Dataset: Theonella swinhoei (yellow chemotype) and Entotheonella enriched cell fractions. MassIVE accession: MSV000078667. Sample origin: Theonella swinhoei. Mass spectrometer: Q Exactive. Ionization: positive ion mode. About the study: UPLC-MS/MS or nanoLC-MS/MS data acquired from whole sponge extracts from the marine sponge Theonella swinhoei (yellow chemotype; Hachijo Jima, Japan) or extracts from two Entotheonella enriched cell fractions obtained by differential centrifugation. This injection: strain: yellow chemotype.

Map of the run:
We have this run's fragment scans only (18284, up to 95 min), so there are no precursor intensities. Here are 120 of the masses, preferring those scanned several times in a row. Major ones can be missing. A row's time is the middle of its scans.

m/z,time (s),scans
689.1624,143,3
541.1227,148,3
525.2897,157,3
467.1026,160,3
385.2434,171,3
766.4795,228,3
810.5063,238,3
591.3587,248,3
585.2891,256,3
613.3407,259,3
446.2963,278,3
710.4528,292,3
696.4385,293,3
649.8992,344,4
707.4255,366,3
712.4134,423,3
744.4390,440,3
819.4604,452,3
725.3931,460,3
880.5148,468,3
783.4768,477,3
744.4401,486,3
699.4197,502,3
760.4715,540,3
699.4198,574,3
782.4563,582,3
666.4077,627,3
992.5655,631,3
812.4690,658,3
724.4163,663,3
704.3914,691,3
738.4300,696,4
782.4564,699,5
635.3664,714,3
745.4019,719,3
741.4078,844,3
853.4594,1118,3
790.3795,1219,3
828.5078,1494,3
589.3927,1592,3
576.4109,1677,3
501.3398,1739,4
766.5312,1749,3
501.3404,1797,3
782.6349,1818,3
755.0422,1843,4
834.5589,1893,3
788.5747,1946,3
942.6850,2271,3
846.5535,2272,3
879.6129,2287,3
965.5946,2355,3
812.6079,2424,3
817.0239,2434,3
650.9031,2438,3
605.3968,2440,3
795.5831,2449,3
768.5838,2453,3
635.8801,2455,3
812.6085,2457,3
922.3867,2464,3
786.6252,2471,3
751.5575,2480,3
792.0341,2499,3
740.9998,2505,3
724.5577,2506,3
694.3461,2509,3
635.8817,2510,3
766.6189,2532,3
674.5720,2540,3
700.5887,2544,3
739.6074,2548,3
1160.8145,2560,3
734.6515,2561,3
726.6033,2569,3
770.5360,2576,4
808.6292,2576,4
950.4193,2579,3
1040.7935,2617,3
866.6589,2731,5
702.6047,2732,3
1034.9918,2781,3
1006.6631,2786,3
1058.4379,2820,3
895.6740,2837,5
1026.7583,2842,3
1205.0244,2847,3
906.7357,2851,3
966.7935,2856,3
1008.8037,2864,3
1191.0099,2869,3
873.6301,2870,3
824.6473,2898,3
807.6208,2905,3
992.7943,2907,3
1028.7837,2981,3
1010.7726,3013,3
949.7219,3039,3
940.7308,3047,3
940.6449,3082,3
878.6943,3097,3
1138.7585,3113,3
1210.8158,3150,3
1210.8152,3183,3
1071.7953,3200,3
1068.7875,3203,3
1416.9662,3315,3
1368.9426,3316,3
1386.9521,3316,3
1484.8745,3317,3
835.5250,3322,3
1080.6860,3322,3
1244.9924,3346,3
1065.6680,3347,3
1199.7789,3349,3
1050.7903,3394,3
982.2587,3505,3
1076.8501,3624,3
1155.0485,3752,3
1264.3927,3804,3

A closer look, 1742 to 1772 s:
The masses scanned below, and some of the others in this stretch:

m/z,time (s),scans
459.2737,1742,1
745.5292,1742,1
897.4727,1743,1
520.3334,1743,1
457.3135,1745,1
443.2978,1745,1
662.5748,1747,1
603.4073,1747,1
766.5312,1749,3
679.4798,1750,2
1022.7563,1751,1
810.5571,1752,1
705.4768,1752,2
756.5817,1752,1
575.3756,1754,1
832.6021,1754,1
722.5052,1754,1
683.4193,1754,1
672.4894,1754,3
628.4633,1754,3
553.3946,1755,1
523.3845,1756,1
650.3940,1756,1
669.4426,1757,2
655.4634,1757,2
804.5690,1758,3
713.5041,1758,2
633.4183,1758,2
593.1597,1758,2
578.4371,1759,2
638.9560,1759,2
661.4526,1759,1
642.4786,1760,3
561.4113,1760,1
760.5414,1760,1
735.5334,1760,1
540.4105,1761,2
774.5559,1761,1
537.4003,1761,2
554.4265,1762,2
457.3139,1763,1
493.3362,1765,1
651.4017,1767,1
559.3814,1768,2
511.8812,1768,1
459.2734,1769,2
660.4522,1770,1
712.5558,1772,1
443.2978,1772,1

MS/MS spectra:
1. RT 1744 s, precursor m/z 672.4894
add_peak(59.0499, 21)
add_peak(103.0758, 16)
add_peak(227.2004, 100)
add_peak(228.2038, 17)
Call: Likely CCCCCCCCCCCC(=O)OCCOCCOCCOCCOCCOCCOCCOCCOCCOCCOC or a close isomer (C33H66O12, [M+NH4]+). Confidence 0.71.
Peak formulas, by exact mass: 59.0499 C3H7O+; 103.0758 C5H11O2+; 227.2004 C14H27O2+

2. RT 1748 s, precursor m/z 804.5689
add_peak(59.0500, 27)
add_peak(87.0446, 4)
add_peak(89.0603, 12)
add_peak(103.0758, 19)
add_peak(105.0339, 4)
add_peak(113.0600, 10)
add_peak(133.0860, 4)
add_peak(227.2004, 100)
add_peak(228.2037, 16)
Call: Likely CCCCCCCCCCCC(=O)OCCOCCOCCOCCOCCOCCOCCOCCOCCOCCOCCOCCOCCOC or a close isomer (C39H78O15, [M+NH4]+). Confidence 0.70.
Peak formulas, by exact mass: 59.0500 C3H7O+; 87.0446 C4H7O2+; 89.0603 C4H9O2+; 103.0758 C5H11O2+; 113.0600 C6H9O2+; 227.2004 C14H27O2+

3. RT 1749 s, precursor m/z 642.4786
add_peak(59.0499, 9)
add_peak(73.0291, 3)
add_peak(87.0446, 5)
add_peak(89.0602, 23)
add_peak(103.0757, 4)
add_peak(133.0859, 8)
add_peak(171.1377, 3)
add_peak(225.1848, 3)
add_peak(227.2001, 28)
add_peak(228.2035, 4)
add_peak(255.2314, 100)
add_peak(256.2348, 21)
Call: Likely formula C32H64O11 ([M+NH4]+, ion C32H68NO11+). Confidence 0.74.
Possible structures for C32H64O11 [M+NH4]+ (probability): CCCCCCCCCCCCCC(=O)OCCOCCOCCOCCOCCOCCOCCOCCOCCO 0.52; something else 0.48
Peak formulas, by exact mass: 59.0499 C3H7O+; 87.0446 C4H7O2+; 89.0602 C4H9O2+; 227.2001 C14H27O2+; 255.2314 C16H31O2+

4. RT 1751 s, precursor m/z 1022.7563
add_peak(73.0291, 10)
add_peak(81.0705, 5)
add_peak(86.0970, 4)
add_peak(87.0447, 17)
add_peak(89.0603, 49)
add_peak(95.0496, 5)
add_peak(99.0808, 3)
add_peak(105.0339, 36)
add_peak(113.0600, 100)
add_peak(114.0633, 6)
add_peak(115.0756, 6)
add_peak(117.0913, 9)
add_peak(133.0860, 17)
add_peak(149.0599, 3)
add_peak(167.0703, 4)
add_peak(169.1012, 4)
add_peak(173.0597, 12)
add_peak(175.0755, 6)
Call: Tentative composition C51H108NO18+. The call may need more than this one scan. Confidence 0.60.
Peak formulas, by exact mass: 73.0291 C3H5O2+; 81.0705 C6H9+; 87.0447 C4H7O2+; 89.0603 C4H9O2+; 95.0496 C6H7O+; 105.0339 C7H5O+; 113.0600 C6H9O2+; 115.0756 C6H11O2+; 117.0913 C6H13O2+; 167.0703 C9H11O3+; 169.1012 C13H13+; 175.0755 C11H11O2+

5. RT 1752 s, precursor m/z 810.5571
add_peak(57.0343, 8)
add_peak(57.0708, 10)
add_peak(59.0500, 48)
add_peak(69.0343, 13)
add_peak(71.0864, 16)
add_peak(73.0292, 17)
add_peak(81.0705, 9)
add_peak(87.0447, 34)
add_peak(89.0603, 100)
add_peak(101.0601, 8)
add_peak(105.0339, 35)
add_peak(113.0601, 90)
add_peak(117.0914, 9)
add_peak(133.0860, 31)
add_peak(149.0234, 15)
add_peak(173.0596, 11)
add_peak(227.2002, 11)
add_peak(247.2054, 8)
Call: [M+NH4]+ of C41H76O14; a weak lead is CCCCCCCCCc1ccc(OCCOCCOCCOCCOCCOCCOCCOCCOCCOCCOCCOCCOCCO)cc1 or something close to it. A better scan would help confirm this. Confidence 0.51.
Possible structures for C41H76O14 [M+NH4]+ (probability): CCCCCCCCCc1ccc(OCCOCCOCCOCCOCCOCCOCCOCCOCCOCCOCCOCCOCCO)cc1 0.33; CCCCCCC(C)(C)c1ccc(OCCOCCOCCOCCOCCOCCOCCOCCOCCOCCOCCOCCOCCO)cc1 0.05; CCC(C)CCC(CC)c1ccc(OCCOCCOCCOCCOCCOCCOCCOCCOCCOCCOCCOCCOCCO)cc1 0.03; CCCCCC(C)(CC)c1ccc(OCCOCCOCCOCCOCCOCCOCCOCCOCCOCCOCCOCCOCCO)cc1 0.03; something else 0.56
Peak formulas, by exact mass: 57.0343 C3H5O+; 57.0708 C4H9+; 59.0500 C3H7O+; 69.0343 C4H5O+; 71.0864 C5H11+; 73.0292 C3H5O2+; 81.0705 C6H9+; 87.0447 C4H7O2+; 89.0603 C4H9O2+; 101.0601 C5H9O2+; 105.0339 C7H5O+; 113.0601 C6H9O2+; 117.0914 C6H13O2+; 227.2002 C14H27O2+; 247.2054 C17H27O+

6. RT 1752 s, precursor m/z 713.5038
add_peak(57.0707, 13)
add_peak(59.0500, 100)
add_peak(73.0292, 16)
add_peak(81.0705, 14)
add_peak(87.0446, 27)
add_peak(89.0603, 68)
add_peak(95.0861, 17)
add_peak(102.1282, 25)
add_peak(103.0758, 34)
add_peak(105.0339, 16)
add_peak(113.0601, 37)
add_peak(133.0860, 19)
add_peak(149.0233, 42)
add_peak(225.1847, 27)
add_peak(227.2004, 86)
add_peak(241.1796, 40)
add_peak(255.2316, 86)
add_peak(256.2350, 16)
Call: Tentative composition C36H73O13+. Confidence 0.71.
Peak formulas, by exact mass: 57.0707 C4H9+; 59.0500 C3H7O+; 73.0292 C3H5O2+; 81.0705 C6H9+; 87.0446 C4H7O2+; 89.0603 C4H9O2+; 95.0861 C7H11+; 103.0758 C5H11O2+; 105.0339 C7H5O+; 113.0601 C6H9O2+; 225.1847 C14H25O2+; 227.2004 C14H27O2+; 241.1796 C14H25O3+; 255.2316 C16H31O2+

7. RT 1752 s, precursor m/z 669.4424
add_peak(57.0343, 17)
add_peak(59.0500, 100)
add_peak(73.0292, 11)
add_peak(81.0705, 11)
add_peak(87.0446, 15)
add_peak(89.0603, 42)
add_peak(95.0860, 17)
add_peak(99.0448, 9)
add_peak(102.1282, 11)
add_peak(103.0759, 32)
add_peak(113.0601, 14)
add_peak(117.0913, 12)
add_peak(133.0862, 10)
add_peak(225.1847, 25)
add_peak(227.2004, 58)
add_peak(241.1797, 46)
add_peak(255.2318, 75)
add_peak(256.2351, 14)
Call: Small ions: 102.1282 C6H16N+, 89.0603 C4H9O2+, 87.0446 C4H7O2+, 81.0705 C6H9+, 73.0292 C3H5O2+, 59.0500 C3H7O+, 57.0343 C3H5O+.

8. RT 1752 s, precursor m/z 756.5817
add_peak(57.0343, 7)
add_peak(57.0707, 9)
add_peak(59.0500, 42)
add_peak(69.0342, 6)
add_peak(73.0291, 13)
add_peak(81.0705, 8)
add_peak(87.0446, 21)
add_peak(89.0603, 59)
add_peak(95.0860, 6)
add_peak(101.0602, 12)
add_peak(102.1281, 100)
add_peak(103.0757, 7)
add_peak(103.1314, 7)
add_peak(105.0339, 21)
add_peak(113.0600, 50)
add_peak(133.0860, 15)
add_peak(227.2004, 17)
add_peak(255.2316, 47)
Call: Small ions: 102.1281 C6H16N+, 89.0603 C4H9O2+, 87.0446 C4H7O2+, 81.0705 C6H9+, 73.0291 C3H5O2+, 59.0500 C3H7O+, 57.0707 C4H9+, 57.0343 C3H5O+.

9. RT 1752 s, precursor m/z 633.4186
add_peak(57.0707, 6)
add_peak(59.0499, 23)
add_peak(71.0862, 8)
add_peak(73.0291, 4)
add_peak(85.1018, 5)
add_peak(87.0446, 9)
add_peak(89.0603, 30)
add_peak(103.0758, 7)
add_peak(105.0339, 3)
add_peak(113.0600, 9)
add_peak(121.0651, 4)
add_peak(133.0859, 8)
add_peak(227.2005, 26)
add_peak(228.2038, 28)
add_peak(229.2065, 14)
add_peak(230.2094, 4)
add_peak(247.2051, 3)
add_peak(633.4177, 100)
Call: [M+Na]+ of C31H62O11; a weak lead is CCCCCCCCCCCC(=O)OCCOCCOCCOCCOCCOCCOCCOCCOCCOC or something close to it. Another ion of the same compound would help confirm this. Confidence 0.60.
Peak formulas, by exact mass: 57.0707 C4H9+; 59.0499 C3H7O+; 71.0862 C5H11+; 73.0291 C3H5O2+; 85.1018 C6H13+; 87.0446 C4H7O2+; 89.0603 C4H9O2+; 103.0758 C5H11O2+; 105.0339 C7H5O+; 113.0600 C6H9O2+; 121.0651 C8H9O+; 227.2005 C14H27O2+; 633.4177 C31H62NaO11+ (precursor)

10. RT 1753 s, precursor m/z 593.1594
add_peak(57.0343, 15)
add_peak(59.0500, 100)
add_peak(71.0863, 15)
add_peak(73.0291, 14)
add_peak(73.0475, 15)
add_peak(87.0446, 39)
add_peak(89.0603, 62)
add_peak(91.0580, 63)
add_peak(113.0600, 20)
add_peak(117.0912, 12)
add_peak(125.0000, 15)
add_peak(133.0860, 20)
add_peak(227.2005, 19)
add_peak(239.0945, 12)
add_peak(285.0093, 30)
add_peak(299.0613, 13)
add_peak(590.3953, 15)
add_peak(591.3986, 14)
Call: Reads as siloxane background ion. A better scan would help confirm this. Confidence 0.93.

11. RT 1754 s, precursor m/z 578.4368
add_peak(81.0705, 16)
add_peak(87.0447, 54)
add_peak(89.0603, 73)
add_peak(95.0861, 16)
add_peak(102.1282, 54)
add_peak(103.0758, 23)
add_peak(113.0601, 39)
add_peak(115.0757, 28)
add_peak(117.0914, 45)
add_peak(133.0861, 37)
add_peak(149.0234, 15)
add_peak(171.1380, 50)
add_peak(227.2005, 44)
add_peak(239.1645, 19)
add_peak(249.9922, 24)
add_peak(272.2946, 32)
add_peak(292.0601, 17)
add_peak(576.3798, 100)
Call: Small ions: 102.1282 C6H16N+, 89.0603 C4H9O2+, 87.0447 C4H7O2+, 81.0705 C6H9+.

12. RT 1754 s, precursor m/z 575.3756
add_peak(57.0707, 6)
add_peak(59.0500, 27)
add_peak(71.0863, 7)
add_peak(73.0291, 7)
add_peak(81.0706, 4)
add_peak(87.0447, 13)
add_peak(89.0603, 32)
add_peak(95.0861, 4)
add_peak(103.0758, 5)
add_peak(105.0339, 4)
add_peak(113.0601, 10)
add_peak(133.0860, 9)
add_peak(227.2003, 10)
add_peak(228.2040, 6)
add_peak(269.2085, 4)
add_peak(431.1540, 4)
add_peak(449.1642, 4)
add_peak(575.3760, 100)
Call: Likely formula C28H56O10 ([M+Na]+, ion C28H56NaO10+). Confidence 0.81.
Possible structures for C28H56O10 [M+Na]+ (probability): CCCCCCCCCCCC(=O)OCCOCCOCCOCCOCCOCCOCCOCCO 0.16; something else 0.84
Peak formulas, by exact mass: 57.0707 C4H9+; 59.0500 C3H7O+; 71.0863 C5H11+; 73.0291 C3H5O2+; 81.0706 C6H9+; 87.0447 C4H7O2+; 89.0603 C4H9O2+; 95.0861 C7H11+; 103.0758 C5H11O2+; 105.0339 C7H5O+; 113.0601 C6H9O2+; 227.2003 C14H27O2+; 269.2085 C14H30NaO3+; 575.3760 C28H56NaO10+ (precursor)

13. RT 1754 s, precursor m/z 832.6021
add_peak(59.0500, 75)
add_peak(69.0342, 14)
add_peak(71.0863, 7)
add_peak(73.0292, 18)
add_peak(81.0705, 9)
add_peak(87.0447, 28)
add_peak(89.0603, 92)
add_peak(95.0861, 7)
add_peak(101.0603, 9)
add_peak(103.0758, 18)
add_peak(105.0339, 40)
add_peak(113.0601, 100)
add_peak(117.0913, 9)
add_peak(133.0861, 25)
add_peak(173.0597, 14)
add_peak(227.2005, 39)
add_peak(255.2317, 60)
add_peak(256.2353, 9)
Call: Small ions: 89.0603 C4H9O2+, 87.0447 C4H7O2+, 81.0705 C6H9+, 73.0292 C3H5O2+, 71.0863 C5H11+, 59.0500 C3H7O+.

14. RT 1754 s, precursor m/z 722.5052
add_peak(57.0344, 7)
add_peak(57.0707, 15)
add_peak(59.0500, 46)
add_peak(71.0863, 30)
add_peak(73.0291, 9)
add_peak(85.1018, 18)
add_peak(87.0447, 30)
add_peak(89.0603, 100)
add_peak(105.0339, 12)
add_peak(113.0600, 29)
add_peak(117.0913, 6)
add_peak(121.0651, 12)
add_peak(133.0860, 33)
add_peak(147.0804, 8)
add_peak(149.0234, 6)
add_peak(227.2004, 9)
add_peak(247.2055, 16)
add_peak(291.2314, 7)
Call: [M+NH4]+ of C37H68O12; a weak lead is CCCCCCCCCc1ccc(OCCOCCOCCOCCOCCOCCOCCOCCOCCOCCOCCO)cc1 or something close to it. Confidence 0.52. Class: Phenol ethers.
Possible structures for C37H68O12 [M+NH4]+ (probability): CCCCCCCCCc1ccc(OCCOCCOCCOCCOCCOCCOCCOCCOCCOCCOCCO)cc1 0.37; CCCCCCC(C)(C)c1ccc(OCCOCCOCCOCCOCCOCCOCCOCCOCCOCCOCCO)cc1 0.11; CCC(C)CCC(CC)c1ccc(OCCOCCOCCOCCOCCOCCOCCOCCOCCOCCOCCO)cc1 0.06; something else 0.46
Peak formulas, by exact mass: 57.0344 C3H5O+; 57.0707 C4H9+; 59.0500 C3H7O+; 71.0863 C5H11+; 73.0291 C3H5O2+; 85.1018 C6H13+; 87.0447 C4H7O2+; 89.0603 C4H9O2+; 105.0339 C7H5O+; 113.0600 C6H9O2+; 117.0913 C6H13O2+; 121.0651 C8H9O+; 147.0804 C10H11O+; 227.2004 C14H27O2+; 247.2055 C17H27O+; 291.2314 C19H31O2+

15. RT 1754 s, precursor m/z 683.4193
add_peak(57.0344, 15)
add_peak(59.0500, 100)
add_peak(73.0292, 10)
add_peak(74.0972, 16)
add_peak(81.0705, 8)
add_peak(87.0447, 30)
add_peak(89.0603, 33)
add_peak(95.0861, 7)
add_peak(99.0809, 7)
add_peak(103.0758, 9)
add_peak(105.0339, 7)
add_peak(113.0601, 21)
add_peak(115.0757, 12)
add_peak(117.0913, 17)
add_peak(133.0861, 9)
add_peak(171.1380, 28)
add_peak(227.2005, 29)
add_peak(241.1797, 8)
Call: Small ions: 89.0603 C4H9O2+, 87.0447 C4H7O2+, 81.0705 C6H9+, 74.0972 C4H12N+, 73.0292 C3H5O2+, 59.0500 C3H7O+, 57.0344 C3H5O+.

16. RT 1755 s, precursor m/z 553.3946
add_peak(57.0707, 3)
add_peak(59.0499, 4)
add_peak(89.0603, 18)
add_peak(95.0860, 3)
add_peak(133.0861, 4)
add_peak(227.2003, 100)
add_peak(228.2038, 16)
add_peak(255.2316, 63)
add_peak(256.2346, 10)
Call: Tentative composition C28H57O10+. Confidence 0.80.
Peak formulas, by exact mass: 59.0499 C3H7O+; 89.0603 C4H9O2+; 227.2003 C14H27O2+; 255.2316 C16H31O2+

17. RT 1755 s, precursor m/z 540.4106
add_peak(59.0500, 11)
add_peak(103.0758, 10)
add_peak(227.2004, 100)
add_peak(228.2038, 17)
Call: [M+NH4]+ of C27H54O9; a weak lead is CCCCCCCCCCCC(=O)OCCOCCOCCOCCOCCOCCOCCOC or something close to it. Confidence 0.52. Class: Fatty Acyls.
Possible structures for C27H54O9 [M+NH4]+ (probability): CCCCCCCCCCCC(=O)OCCOCCOCCOCCOCCOCCOCCOC 0.41; something else 0.59
Peak formulas, by exact mass: 59.0500 C3H7O+; 103.0758 C5H11O2+; 227.2004 C14H27O2+

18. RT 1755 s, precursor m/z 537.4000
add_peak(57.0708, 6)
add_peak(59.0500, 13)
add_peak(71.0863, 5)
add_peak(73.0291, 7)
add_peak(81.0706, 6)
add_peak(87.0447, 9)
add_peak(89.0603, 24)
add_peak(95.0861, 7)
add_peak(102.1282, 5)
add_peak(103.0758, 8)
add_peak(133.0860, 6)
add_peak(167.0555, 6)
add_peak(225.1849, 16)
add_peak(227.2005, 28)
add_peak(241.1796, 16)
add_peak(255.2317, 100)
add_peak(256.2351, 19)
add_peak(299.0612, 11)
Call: Small ions: 102.1282 C6H16N+, 89.0603 C4H9O2+, 87.0447 C4H7O2+, 81.0706 C6H9+, 73.0291 C3H5O2+, 71.0863 C5H11+, 59.0500 C3H7O+, 57.0708 C4H9+. Candidate ion formulas, none certain: C28H57O9+ 0.38.

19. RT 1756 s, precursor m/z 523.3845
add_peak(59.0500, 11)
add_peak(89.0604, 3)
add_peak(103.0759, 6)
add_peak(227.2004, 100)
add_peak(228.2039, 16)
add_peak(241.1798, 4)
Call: [M+H]+ of C27H54O9; a weak lead is CCCCCCCCCCCC(=O)OCCOCCOCCOCCOCCOCCOCCOC or something close to it. Confidence 0.51.
Possible structures for C27H54O9 [M+H]+ (probability): CCCCCCCCCCCC(=O)OCCOCCOCCOCCOCCOCCOCCOC 0.39; something else 0.61
Peak formulas, by exact mass: 59.0500 C3H7O+; 103.0759 C5H11O2+; 227.2004 C14H27O2+

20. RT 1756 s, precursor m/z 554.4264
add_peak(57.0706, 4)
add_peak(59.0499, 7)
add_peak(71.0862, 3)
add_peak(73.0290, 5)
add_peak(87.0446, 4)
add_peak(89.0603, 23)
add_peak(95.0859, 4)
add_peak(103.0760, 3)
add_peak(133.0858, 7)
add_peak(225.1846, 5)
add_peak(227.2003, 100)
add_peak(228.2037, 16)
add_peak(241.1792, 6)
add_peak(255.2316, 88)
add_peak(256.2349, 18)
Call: Tentative composition C28H60NO9+. Confidence 0.61.
Possible structures for C28H56O9 [M+NH4]+ (probability): CCCCCCCCCCCCCC(=O)OCCOCCOCCOCCOCCOCCOCCO 0.39; something else 0.61
Peak formulas, by exact mass: 57.0706 C4H9+; 59.0499 C3H7O+; 73.0290 C3H5O2+; 89.0603 C4H9O2+; 95.0859 C7H11+; 225.1846 C14H25O2+; 227.2003 C14H27O2+; 241.1792 C14H25O3+; 255.2316 C16H31O2+

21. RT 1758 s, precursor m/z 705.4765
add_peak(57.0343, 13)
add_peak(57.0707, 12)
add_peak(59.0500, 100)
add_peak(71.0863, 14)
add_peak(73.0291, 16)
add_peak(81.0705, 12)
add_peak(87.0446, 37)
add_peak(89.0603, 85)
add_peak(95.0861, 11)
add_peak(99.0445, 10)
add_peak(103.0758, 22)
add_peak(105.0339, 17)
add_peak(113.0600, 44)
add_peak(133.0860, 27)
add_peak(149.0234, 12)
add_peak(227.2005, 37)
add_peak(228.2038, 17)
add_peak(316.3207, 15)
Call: Appears at about the same time as scan 14, and together they fit one molecule, C37H68O12, as [M+NH4]+ there and [M+H]+ here. So this ion is probably C37H69O12+.
Peak formulas, by exact mass: 57.0343 C3H5O+; 57.0707 C4H9+; 59.0500 C3H7O+; 71.0863 C5H11+; 73.0291 C3H5O2+; 81.0705 C6H9+; 87.0446 C4H7O2+; 89.0603 C4H9O2+; 95.0861 C7H11+; 99.0445 C5H7O2+; 103.0758 C5H11O2+; 105.0339 C7H5O+; 113.0600 C6H9O2+; 227.2005 C14H27O2+

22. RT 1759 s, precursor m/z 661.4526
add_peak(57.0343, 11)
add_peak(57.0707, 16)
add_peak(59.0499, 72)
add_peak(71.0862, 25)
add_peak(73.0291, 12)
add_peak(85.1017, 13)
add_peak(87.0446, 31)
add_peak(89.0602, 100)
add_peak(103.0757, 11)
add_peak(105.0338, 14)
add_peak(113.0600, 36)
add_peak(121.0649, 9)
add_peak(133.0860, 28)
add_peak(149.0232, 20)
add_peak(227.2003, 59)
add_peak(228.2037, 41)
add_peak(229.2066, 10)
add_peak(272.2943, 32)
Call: [M+H]+ of C35H64O11; a weak lead is CCCCCCCCCc1ccc(OCCOCCOCCOCCOCCOCCOCCOCCOCCOCCO)cc1 or something close to it. Confidence 0.50.
Possible structures for C35H64O11 [M+H]+ (probability): CCCCCCCCCc1ccc(OCCOCCOCCOCCOCCOCCOCCOCCOCCOCCO)cc1 0.26; CCCCCCCCCc1ccccc1OCCOCCOCCOCCOCCOCCOCCOCCOCCOCCO 0.06; something else 0.68
Peak formulas, by exact mass: 57.0343 C3H5O+; 57.0707 C4H9+; 59.0499 C3H7O+; 71.0862 C5H11+; 73.0291 C3H5O2+; 85.1017 C6H13+; 87.0446 C4H7O2+; 89.0602 C4H9O2+; 103.0757 C5H11O2+; 105.0338 C7H5O+; 113.0600 C6H9O2+; 121.0649 C8H9O+; 227.2003 C14H27O2+

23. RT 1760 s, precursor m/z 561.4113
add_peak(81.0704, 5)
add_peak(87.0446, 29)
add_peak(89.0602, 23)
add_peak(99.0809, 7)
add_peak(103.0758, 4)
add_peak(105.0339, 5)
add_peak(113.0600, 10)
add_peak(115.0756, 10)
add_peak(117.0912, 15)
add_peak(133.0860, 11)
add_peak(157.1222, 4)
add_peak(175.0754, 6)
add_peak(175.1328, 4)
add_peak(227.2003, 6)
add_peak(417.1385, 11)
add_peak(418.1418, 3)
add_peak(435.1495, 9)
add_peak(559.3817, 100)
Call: Small ions: 89.0602 C4H9O2+, 87.0446 C4H7O2+.

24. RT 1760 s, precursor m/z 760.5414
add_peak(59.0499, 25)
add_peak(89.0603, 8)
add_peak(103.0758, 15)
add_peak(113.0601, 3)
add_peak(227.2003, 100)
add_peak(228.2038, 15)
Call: [M+NH4]+ of C37H74O14; a weak lead is CCCCCCCCCCCC(=O)OCCOCCOCCOCCOCCOCCOCCOCCOCCOCCOCCOCCOC or something close to it. Confidence 0.69. Class: Fatty Acyls.
Peak formulas, by exact mass: 59.0499 C3H7O+; 89.0603 C4H9O2+; 103.0758 C5H11O2+; 227.2003 C14H27O2+

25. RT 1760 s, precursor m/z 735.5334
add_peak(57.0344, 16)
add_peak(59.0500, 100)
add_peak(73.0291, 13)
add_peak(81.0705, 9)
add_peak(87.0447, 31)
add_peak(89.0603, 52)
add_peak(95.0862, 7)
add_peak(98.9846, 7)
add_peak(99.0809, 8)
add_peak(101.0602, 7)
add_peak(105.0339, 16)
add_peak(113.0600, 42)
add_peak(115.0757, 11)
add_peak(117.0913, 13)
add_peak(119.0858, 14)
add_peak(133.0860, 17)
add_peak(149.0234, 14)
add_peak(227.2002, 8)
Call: Small ions: 89.0603 C4H9O2+, 87.0447 C4H7O2+, 81.0705 C6H9+, 73.0291 C3H5O2+, 59.0500 C3H7O+, 57.0344 C3H5O+.

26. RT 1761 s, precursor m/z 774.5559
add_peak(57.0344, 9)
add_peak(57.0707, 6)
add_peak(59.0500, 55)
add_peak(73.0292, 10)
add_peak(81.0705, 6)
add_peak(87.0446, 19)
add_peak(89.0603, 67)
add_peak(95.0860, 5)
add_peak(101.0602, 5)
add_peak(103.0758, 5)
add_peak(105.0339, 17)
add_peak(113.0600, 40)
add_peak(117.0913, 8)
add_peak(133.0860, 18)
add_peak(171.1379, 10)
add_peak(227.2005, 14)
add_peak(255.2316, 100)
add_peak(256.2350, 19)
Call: Likely formula C38H76O14 ([M+NH4]+, ion C38H80NO14+). Confidence 0.94.
Possible structures for C38H76O14 [M+NH4]+ (probability): CCCCCCCCCCCCCC(=O)OCCOCCOCCOCCOCCOCCOCCOCCOCCOCCOCCOCCO 0.46; something else 0.54
Peak formulas, by exact mass: 57.0344 C3H5O+; 57.0707 C4H9+; 59.0500 C3H7O+; 73.0292 C3H5O2+; 81.0705 C6H9+; 87.0446 C4H7O2+; 89.0603 C4H9O2+; 95.0860 C7H11+; 101.0602 C5H9O2+; 103.0758 C5H11O2+; 105.0339 C7H5O+; 113.0600 C6H9O2+; 117.0913 C6H13O2+; 171.1379 C10H19O2+; 227.2005 C14H27O2+; 255.2316 C16H31O2+

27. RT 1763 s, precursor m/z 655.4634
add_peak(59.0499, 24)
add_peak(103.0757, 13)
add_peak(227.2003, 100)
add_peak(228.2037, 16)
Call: [M+H]+ of C33H66O12; a weak lead is CCCCCCCCCCCC(=O)OCCOCCOCCOCCOCCOCCOCCOCCOCCOCCOC or something close to it. Confidence 0.57.
Peak formulas, by exact mass: 59.0499 C3H7O+; 103.0757 C5H11O2+; 227.2003 C14H27O2+

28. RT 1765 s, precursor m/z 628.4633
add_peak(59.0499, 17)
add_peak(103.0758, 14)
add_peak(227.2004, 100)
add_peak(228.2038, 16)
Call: [M+NH4]+ of C31H62O11; a weak lead is CCCCCCCCCCCC(=O)OCCOCCOCCOCCOCCOCCOCCOCCOCCOC or something close to it. Confidence 0.53.
Possible structures for C31H62O11 [M+NH4]+ (probability): CCCCCCCCCCCC(=O)OCCOCCOCCOCCOCCOCCOCCOCCOCCOC 0.38; something else 0.62
Peak formulas, by exact mass: 59.0499 C3H7O+; 103.0758 C5H11O2+; 227.2004 C14H27O2+

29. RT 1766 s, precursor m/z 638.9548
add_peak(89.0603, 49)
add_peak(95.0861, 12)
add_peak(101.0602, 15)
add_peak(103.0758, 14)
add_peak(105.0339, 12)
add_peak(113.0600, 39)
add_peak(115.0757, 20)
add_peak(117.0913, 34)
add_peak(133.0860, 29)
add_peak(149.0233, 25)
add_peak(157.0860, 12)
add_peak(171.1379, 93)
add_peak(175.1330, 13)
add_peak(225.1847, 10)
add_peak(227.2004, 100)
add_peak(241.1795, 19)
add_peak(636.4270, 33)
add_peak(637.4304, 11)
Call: Small ions: 89.0603 C4H9O2+.

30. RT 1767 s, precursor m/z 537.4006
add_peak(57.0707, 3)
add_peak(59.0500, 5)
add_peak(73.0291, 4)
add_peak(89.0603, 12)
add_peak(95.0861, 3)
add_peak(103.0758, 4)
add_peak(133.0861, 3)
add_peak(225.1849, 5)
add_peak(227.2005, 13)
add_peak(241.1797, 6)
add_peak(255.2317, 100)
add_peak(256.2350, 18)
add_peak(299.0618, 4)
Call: Composition C28H57O9+; not identified further. Another ion of the same compound would help confirm this. Confidence 0.97.
Peak formulas, by exact mass: 59.0500 C3H7O+; 89.0603 C4H9O2+; 225.1849 C14H25O2+; 227.2005 C14H27O2+; 241.1797 C14H25O3+; 255.2317 C16H31O2+

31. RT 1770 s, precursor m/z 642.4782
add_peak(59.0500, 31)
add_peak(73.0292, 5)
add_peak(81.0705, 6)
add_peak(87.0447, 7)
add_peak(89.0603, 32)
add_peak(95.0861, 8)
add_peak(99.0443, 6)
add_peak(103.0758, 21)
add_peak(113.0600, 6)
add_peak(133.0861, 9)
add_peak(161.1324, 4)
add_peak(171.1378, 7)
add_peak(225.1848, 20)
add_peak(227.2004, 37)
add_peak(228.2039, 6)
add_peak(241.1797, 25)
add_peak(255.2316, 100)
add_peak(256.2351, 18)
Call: Likely formula C32H64O11 ([M+NH4]+, ion C32H68NO11+). Confidence 0.72.
Possible structures for C32H64O11 [M+NH4]+ (probability): CCCCCCCCCCCCCC(=O)OCCOCCOCCOCCOCCOCCOCCOCCOCCO 0.52; something else 0.48
Peak formulas, by exact mass: 59.0500 C3H7O+; 73.0292 C3H5O2+; 81.0705 C6H9+; 87.0447 C4H7O2+; 89.0603 C4H9O2+; 95.0861 C7H11+; 99.0443 C5H7O2+; 103.0758 C5H11O2+; 113.0600 C6H9O2+; 171.1378 C10H19O2+; 225.1848 C14H25O2+; 227.2004 C14H27O2+; 241.1797 C14H25O3+; 255.2316 C16H31O2+

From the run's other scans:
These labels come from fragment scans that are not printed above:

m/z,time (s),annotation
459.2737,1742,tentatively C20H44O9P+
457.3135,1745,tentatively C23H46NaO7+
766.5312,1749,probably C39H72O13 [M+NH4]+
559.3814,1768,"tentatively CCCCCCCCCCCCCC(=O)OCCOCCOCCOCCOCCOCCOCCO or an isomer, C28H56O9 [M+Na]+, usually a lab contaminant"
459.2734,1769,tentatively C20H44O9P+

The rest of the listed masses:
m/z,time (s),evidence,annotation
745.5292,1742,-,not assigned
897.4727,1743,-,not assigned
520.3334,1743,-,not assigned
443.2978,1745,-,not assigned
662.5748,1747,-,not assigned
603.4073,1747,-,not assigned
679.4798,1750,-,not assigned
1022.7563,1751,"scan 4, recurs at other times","tentatively C51H108NO18+ (perhaps background, or a peak's tail)"
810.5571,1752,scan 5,"tentatively CCCCCCCCCc1ccc(OCCOCCOCCOCCOCCOCCOCCOCCOCCOCCOCCOCCOCCO)cc1 or an isomer, C41H76O14 [M+NH4]+, usually a lab contaminant"
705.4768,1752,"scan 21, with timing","probably [M+H]+ of the molecule that gives 722.5052 (C37H68O12), usually a lab contaminant"
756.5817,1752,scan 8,not assigned
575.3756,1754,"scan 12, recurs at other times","probably C28H56O10 [M+Na]+ (perhaps background, or a peak's tail)"
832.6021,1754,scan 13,not assigned
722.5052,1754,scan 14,"tentatively CCCCCCCCCc1ccc(OCCOCCOCCOCCOCCOCCOCCOCCOCCOCCOCCO)cc1 or an isomer, C37H68O12 [M+NH4]+, usually a lab contaminant"
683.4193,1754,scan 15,not assigned
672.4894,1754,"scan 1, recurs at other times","likely CCCCCCCCCCCC(=O)OCCOCCOCCOCCOCCOCCOCCOCCOCCOCCOC or an isomer, C33H66O12 [M+NH4]+, usually a lab contaminant (perhaps background, or a peak's tail)"
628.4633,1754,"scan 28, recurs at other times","tentatively CCCCCCCCCCCC(=O)OCCOCCOCCOCCOCCOCCOCCOCCOCCOC or an isomer, C31H62O11 [M+NH4]+, usually a lab contaminant (perhaps background, or a peak's tail)"
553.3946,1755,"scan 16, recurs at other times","tentatively C28H57O10+ (perhaps background, or a peak's tail)"
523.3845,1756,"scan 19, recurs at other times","tentatively CCCCCCCCCCCC(=O)OCCOCCOCCOCCOCCOCCOCCOC or an isomer, C27H54O9 [M+H]+, usually a lab contaminant (perhaps background, or a peak's tail)"
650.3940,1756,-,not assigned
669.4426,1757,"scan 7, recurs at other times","not assigned (perhaps background, or a peak's tail)"
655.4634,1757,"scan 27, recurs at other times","tentatively CCCCCCCCCCCC(=O)OCCOCCOCCOCCOCCOCCOCCOCCOCCOCCOC or an isomer, C33H66O12 [M+H]+, usually a lab contaminant (perhaps background, or a peak's tail)"
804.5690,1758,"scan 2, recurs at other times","likely CCCCCCCCCCCC(=O)OCCOCCOCCOCCOCCOCCOCCOCCOCCOCCOCCOCCOCCOC or an isomer, C39H78O15 [M+NH4]+, usually a lab contaminant (perhaps background, or a peak's tail)"
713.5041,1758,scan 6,tentatively C36H73O13+
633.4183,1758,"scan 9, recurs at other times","tentatively CCCCCCCCCCCC(=O)OCCOCCOCCOCCOCCOCCOCCOCCOCCOC or an isomer, C31H62O11 [M+Na]+, usually a lab contaminant (perhaps background, or a peak's tail)"
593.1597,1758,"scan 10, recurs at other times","probably a siloxane background ion (perhaps background, or a peak's tail)"
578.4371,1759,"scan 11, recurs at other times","not assigned (perhaps background, or a peak's tail)"
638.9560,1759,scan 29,not assigned
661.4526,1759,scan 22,"tentatively CCCCCCCCCc1ccc(OCCOCCOCCOCCOCCOCCOCCOCCOCCOCCO)cc1 or an isomer, C35H64O11 [M+H]+, usually a lab contaminant"
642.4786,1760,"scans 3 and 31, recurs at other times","probably C32H64O11 [M+NH4]+ (perhaps background, or a peak's tail)"
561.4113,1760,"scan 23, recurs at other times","not assigned (perhaps background, or a peak's tail)"
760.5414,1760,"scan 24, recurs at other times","tentatively CCCCCCCCCCCC(=O)OCCOCCOCCOCCOCCOCCOCCOCCOCCOCCOCCOCCOC or an isomer, C37H74O14 [M+NH4]+, usually a lab contaminant (perhaps background, or a peak's tail)"
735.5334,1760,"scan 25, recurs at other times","not assigned (perhaps background, or a peak's tail)"
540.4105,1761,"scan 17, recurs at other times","tentatively CCCCCCCCCCCC(=O)OCCOCCOCCOCCOCCOCCOCCOC or an isomer, C27H54O9 [M+NH4]+, usually a lab contaminant (perhaps background, or a peak's tail)"
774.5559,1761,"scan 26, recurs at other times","probably C38H76O14 [M+NH4]+ (perhaps background, or a peak's tail)"
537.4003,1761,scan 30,probably C28H57O9+
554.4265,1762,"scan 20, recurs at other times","tentatively C28H60NO9+ (perhaps background, or a peak's tail)"
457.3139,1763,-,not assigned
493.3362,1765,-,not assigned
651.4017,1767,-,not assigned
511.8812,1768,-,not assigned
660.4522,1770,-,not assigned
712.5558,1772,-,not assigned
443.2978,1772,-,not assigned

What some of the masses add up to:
- At 1754 s, 2 masses probably come from one molecule, tentatively CCCCCCCCCc1ccc(OCCOCCOCCOCCOCCOCCOCCOCCOCCOCCOCCO)cc1 or an isomer (C37H68O12), usually a lab contaminant: 722.5052 [M+NH4]+ and 705.4768 [M+H]+.